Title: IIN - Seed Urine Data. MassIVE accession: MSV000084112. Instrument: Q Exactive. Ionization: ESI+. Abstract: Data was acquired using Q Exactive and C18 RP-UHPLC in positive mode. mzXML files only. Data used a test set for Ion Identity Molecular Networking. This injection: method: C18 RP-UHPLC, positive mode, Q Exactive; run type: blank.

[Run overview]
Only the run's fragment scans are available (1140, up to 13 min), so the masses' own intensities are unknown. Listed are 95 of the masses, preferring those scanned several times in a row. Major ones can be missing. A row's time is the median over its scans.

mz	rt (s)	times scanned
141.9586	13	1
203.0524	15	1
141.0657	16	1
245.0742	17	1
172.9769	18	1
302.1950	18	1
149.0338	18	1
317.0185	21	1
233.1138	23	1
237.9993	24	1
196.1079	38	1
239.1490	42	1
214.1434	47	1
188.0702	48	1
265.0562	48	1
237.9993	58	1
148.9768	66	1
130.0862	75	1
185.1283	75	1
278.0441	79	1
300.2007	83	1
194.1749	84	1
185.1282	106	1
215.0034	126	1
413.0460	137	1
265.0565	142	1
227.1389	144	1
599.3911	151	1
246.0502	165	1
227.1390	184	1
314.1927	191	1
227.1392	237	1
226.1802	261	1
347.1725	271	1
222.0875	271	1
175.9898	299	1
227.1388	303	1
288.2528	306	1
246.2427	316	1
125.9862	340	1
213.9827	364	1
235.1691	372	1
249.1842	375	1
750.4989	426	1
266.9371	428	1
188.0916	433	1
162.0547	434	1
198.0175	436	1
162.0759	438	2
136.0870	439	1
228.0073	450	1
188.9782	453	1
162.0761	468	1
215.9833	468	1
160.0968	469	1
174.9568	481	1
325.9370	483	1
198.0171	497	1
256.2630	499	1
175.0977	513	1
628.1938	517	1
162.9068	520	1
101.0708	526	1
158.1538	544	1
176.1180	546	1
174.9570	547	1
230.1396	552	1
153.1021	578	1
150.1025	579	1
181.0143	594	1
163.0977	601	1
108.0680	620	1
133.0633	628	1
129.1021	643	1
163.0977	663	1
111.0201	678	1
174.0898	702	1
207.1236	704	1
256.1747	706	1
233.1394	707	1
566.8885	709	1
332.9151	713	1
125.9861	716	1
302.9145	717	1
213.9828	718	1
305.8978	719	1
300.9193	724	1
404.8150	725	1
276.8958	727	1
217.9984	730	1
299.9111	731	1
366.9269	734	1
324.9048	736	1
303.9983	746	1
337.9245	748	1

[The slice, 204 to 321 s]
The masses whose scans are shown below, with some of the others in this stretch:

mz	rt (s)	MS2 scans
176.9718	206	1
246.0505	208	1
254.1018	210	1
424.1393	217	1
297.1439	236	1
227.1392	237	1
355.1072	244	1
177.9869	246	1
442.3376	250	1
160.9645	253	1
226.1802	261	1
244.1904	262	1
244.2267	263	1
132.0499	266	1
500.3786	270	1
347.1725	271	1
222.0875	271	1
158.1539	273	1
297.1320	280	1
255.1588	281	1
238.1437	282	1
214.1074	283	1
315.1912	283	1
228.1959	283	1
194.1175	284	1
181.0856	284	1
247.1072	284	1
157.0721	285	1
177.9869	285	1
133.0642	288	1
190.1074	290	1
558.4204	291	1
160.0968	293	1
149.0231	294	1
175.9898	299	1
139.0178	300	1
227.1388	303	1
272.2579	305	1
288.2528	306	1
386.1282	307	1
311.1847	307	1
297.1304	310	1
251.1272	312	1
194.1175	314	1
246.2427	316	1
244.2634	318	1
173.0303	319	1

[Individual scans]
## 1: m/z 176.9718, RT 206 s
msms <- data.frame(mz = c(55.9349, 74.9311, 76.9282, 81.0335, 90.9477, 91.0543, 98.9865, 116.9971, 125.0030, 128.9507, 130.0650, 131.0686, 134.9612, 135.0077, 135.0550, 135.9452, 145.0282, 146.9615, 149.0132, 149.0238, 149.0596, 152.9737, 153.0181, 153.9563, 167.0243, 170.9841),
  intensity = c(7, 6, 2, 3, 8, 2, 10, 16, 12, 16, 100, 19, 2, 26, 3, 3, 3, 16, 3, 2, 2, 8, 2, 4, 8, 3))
Likely inorganic or metal-containing ion. Estimated probability 0.80.

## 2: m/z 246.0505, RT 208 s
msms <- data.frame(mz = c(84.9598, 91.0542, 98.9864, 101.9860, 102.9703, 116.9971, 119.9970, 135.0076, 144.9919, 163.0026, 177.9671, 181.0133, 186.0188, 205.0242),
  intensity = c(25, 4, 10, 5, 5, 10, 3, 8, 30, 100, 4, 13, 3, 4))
Ranked ion formulas (unconfirmed): C11H8N3O4+ 0.08.

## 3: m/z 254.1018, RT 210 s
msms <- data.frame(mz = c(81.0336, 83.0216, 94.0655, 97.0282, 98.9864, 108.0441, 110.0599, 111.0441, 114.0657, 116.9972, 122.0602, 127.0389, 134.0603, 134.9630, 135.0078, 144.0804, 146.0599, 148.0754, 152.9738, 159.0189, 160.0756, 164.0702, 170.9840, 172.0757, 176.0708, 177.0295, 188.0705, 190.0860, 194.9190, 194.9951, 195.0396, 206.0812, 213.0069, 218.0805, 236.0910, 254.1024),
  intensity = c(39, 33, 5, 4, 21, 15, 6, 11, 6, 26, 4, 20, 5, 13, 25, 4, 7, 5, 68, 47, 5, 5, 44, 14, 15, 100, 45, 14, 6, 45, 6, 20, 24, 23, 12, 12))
Likely calcium adduct ion: CaC6H20N3O5+. Estimated probability 0.61.

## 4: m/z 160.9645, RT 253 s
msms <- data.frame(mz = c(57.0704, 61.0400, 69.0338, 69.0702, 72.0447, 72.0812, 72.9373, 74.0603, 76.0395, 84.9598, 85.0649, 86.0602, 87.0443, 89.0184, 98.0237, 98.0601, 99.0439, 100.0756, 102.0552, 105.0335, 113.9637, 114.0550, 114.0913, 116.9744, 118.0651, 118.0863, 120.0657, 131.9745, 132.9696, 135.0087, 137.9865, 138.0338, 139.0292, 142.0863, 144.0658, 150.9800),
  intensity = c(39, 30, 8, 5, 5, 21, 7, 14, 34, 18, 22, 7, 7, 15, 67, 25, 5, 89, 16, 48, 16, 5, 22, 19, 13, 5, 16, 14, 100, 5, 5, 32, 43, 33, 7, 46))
Losses from the precursor: CO to 132.9696, CO2 to 116.9744.

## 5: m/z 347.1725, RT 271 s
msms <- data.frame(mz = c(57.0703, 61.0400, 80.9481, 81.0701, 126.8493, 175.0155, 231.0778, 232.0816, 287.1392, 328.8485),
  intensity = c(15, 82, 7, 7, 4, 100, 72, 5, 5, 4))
By mass alone: 81.0701 C6H9+, 57.0703 C4H9+.

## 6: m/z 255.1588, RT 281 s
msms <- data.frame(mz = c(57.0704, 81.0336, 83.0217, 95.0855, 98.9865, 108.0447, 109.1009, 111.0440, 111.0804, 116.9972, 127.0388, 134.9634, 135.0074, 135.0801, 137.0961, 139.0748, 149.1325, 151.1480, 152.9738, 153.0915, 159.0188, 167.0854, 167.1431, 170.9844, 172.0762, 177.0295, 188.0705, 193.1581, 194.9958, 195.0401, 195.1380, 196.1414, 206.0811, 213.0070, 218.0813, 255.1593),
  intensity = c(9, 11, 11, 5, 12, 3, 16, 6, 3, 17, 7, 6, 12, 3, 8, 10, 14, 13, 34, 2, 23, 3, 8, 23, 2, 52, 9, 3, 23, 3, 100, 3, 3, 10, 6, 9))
Ion C14H23O4+, likely [M+H]+ of C14H22O4; structure open. Some main peaks are unassigned, so the spectrum may be mixed.

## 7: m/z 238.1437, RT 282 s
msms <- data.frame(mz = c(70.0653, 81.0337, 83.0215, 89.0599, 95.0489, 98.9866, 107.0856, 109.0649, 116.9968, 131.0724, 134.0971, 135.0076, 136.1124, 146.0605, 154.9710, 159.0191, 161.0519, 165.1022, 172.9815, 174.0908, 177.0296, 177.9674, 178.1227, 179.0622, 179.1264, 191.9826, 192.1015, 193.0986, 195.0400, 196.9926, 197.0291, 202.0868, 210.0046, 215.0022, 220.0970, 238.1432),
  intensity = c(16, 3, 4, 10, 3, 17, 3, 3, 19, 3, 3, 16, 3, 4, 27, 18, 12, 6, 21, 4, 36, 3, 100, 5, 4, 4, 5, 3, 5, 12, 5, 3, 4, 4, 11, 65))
Tentative composition C13H20NO3+.

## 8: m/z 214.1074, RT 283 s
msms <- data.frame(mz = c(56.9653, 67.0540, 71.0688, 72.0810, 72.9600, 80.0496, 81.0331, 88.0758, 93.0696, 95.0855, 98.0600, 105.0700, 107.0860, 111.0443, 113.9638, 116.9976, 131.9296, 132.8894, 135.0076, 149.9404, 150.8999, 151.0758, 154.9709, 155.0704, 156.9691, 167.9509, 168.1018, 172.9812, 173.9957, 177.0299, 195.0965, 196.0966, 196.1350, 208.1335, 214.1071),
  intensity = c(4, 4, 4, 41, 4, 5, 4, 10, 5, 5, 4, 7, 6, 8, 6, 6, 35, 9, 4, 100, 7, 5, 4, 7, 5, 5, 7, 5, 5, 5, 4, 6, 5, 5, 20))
Tentative composition C10H16NO4+. A better scan would help confirm this.

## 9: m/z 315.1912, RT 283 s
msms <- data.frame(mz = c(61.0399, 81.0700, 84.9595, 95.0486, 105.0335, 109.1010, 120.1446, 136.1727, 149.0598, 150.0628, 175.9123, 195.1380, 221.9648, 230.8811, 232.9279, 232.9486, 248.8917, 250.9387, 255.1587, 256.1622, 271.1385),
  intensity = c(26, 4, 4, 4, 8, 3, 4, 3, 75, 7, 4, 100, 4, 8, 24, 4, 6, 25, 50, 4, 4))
Ranked ion formulas (unconfirmed): C15H27N2O5+ 0.43.

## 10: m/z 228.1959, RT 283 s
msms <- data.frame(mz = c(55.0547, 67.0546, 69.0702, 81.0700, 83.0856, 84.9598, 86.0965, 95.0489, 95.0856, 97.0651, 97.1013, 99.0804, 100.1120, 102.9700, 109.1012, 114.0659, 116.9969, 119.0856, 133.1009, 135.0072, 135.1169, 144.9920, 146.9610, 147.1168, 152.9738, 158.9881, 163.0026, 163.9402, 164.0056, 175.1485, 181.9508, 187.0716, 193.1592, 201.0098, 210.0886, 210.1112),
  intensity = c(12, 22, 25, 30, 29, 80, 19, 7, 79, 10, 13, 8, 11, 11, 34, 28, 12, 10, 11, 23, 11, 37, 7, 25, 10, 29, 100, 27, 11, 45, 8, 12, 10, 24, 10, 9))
The ion is C13H26NO2+.

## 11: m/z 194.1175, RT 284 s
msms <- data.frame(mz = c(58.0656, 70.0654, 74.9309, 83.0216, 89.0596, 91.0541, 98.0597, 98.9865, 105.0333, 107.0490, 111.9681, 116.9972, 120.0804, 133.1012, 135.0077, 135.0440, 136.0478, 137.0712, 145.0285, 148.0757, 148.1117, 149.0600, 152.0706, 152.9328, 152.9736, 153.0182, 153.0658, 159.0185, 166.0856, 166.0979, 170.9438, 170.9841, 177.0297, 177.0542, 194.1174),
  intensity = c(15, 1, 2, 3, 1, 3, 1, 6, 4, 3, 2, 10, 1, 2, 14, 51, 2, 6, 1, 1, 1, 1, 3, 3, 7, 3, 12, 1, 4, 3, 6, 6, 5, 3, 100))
The ion is C11H16NO2+.

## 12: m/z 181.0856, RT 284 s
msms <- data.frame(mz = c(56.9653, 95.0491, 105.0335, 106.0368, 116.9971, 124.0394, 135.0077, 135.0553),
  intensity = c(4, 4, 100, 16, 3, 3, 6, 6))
Ion C10H13O3+, likely [M+H]+ of C10H12O3; structure open. Estimated probability 0.94.
Chance of each structure for C10H12O3 [M+H]+:
- 0.15 2-hydroxypropyl benzoate, CC(O)COC(=O)c1ccccc1
- 0.85 none of these
Peak assignments:
- 105.0335 = C7H5O+
- 95.0491 = C6H7O+

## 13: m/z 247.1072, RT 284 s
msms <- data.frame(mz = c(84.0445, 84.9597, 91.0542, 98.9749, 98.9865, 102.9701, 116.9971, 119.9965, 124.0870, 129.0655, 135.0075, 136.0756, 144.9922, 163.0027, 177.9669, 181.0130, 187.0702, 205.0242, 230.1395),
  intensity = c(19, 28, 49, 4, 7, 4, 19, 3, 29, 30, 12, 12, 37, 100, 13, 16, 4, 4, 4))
The ion is C13H15N2O3+.

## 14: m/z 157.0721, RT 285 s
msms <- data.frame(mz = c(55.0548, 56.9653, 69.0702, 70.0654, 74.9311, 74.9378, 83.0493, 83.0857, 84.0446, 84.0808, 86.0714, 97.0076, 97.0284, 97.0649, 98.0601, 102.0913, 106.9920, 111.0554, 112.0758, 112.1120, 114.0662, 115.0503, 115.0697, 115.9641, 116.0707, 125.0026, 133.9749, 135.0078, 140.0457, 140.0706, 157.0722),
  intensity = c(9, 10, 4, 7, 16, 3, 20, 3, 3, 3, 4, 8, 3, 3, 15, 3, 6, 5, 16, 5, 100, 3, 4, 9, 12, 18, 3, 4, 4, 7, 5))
Ion C5H9N4O2+, likely [M+H]+ of C5H8N4O2; structure open. Estimated probability 0.96.
Peak assignments:
- 157.0722 = precursor
- 114.0662 = C4H8N3O+
- 70.0654 = C4H8N+

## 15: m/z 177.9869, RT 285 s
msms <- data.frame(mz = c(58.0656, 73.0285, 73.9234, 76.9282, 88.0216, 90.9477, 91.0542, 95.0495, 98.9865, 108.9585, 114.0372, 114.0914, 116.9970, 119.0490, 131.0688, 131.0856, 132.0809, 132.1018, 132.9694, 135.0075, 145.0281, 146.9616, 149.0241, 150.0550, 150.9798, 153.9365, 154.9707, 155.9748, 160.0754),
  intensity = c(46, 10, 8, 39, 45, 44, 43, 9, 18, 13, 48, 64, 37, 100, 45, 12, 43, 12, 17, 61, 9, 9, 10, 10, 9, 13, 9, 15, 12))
Not annotated.

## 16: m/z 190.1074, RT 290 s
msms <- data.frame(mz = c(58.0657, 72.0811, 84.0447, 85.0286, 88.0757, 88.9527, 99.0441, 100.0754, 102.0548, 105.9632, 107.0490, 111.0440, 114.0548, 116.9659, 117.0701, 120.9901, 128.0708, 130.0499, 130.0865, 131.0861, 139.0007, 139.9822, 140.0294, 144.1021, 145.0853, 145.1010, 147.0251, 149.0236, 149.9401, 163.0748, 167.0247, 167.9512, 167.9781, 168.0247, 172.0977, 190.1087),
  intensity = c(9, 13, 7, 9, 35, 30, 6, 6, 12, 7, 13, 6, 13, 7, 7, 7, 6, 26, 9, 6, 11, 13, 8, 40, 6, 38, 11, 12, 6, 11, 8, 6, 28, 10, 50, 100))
The ion is C8H16NO4+. Estimated probability 0.99.
Peak assignments:
- 190.1087 = precursor
- 172.0977 = C8H14NO3+
- 145.0853 = C7H13O3+
- 144.1021 = C7H14NO2+
- 130.0865 = C6H12NO2+
- 130.0499 = C5H8NO3+
- 128.0708 = C6H10NO2+
- 114.0548 = C5H8NO2+
- 111.0440 = C6H7O2+
- 107.0490 = C7H7O+
- 102.0548 = C4H8NO2+
- 100.0754 = C5H10NO+
- 99.0441 = C5H7O2+
- 88.0757 = C4H10NO+
- 85.0286 = C4H5O2+
- 84.0447 = C4H6NO+
- 72.0811 = C4H10N+
- 58.0657 = C3H8N+

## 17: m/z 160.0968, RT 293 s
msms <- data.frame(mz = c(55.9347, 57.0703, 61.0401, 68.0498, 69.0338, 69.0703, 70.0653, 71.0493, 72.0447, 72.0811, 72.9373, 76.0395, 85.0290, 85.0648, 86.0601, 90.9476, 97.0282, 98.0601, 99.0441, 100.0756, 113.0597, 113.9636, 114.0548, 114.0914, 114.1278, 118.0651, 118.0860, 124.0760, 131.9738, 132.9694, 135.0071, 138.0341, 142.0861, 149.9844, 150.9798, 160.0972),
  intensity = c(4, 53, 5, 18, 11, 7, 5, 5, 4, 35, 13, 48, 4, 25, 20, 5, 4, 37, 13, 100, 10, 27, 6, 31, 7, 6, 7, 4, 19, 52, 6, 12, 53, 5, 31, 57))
Ion C7H14NO3+, likely [M+H]+ of C7H13NO3; structure open. Estimated probability 0.98.
Chance of each structure for C7H13NO3 [M+H]+:
- 0.07 Gly-C5:0, CCCCC(=O)NCC(=O)O
- 0.04 Isovalerylglycine, CC(C)CC(=O)NCC(=O)O
- 0.03 2-methylbutyrylglycine, CCC(C)C(=O)NCC(=O)O
- 0.86 none of these
Peak assignments:
- 160.0972 = precursor
- 142.0861 = C7H12NO2+
- 118.0860 = C5H12NO2+
- 114.0914 = C6H12NO+
- 114.0548 = C5H8NO2+
- 113.0597 = C6H9O2+
- 100.0756 = C5H10NO+
- 99.0441 = C5H7O2+
- 98.0601 = C5H8NO+
- 86.0601 = C4H8NO+
- 85.0648 = C5H9O+
- 85.0290 = C4H5O2+
- 76.0395 = C2H6NO2+
- 72.0811 = C4H10N+
- 72.0447 = C3H6NO+
- 71.0493 = C4H7O+
- 70.0653 = C4H8N+
- 69.0703 = C5H9+
- 69.0338 = C4H5O+
- 68.0498 = C4H6N+
- 57.0703 = C4H9+

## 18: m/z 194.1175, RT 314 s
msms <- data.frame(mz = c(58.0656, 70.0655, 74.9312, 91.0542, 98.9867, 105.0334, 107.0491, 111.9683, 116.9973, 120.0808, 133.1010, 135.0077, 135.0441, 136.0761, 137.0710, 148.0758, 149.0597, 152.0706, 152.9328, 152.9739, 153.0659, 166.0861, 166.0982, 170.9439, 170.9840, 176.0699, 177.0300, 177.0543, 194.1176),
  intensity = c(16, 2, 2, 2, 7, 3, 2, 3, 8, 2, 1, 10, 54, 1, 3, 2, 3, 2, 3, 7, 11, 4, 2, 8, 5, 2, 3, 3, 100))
The ion is C11H16NO2+. Estimated probability 0.96.
Peak assignments:
- 194.1176 = precursor
- 166.0861 = C9H12NO2+
- 152.0706 = C8H10NO2+
- 149.0597 = C9H9O2+
- 135.0441 = C8H7O2+
- 107.0491 = C7H7O+
- 105.0334 = C7H5O+
- 58.0656 = C3H8N+

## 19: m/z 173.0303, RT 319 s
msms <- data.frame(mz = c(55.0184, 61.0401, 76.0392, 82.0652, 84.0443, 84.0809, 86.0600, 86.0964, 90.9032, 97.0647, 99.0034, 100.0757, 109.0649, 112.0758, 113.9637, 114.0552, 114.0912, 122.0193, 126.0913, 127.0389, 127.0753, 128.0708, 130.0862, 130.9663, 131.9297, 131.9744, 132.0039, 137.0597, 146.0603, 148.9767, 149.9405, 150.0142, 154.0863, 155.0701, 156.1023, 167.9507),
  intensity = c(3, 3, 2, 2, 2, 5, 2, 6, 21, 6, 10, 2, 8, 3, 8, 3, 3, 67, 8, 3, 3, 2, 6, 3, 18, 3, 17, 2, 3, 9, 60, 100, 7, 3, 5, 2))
Unknown.

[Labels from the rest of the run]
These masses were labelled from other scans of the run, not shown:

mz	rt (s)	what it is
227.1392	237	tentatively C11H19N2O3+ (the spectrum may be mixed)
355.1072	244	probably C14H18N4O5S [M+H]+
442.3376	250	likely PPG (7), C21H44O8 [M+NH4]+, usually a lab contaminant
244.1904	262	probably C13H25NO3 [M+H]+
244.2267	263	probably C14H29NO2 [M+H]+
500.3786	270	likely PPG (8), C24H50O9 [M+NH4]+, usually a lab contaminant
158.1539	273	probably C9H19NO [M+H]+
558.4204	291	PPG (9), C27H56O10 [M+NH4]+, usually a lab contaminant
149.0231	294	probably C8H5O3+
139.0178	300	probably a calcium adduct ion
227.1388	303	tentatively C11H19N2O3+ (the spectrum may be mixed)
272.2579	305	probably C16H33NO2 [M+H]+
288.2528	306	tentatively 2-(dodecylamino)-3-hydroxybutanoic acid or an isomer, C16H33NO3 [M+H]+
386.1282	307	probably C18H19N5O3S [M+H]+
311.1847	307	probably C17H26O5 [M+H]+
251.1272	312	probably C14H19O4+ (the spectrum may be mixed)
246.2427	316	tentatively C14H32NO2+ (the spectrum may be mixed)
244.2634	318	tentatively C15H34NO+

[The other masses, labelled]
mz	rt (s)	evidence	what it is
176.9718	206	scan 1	probably an inorganic or metal-containing ion
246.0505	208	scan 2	no label
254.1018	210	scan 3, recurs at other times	probably a calcium adduct ion (perhaps background, or a peak's tail)
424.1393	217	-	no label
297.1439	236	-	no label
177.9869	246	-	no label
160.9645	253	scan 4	no label
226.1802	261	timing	probably [M+H-H2O]+ of the molecule that gives 244.1904 (C13H25NO3)
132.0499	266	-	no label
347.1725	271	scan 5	no label
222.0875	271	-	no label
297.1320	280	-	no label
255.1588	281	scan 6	probably C14H22O4 [M+H]+ (the spectrum may be mixed)
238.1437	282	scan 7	tentatively C13H20NO3+
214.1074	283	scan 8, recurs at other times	tentatively C10H16NO4+ (perhaps background, or a peak's tail)
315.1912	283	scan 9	no label
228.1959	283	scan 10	probably C13H26NO2+
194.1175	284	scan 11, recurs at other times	probably C11H16NO2+ (perhaps background, or a peak's tail)
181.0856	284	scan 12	probably C10H12O3 [M+H]+
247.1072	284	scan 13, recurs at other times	probably C13H15N2O3+ (perhaps background, or a peak's tail)
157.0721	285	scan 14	probably C5H8N4O2 [M+H]+
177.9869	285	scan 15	no label
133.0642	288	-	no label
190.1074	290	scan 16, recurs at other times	C8H16NO4+ (perhaps background, or a peak's tail)
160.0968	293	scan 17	probably C7H13NO3 [M+H]+
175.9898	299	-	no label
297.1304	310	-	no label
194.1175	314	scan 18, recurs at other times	C11H16NO2+ (perhaps background, or a peak's tail)
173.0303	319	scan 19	no label

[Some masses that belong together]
- At 262 s, 2 masses probably come from one molecule, C13H25NO3: 244.1904 [M+H]+ and 226.1802 [M+H-H2O]+.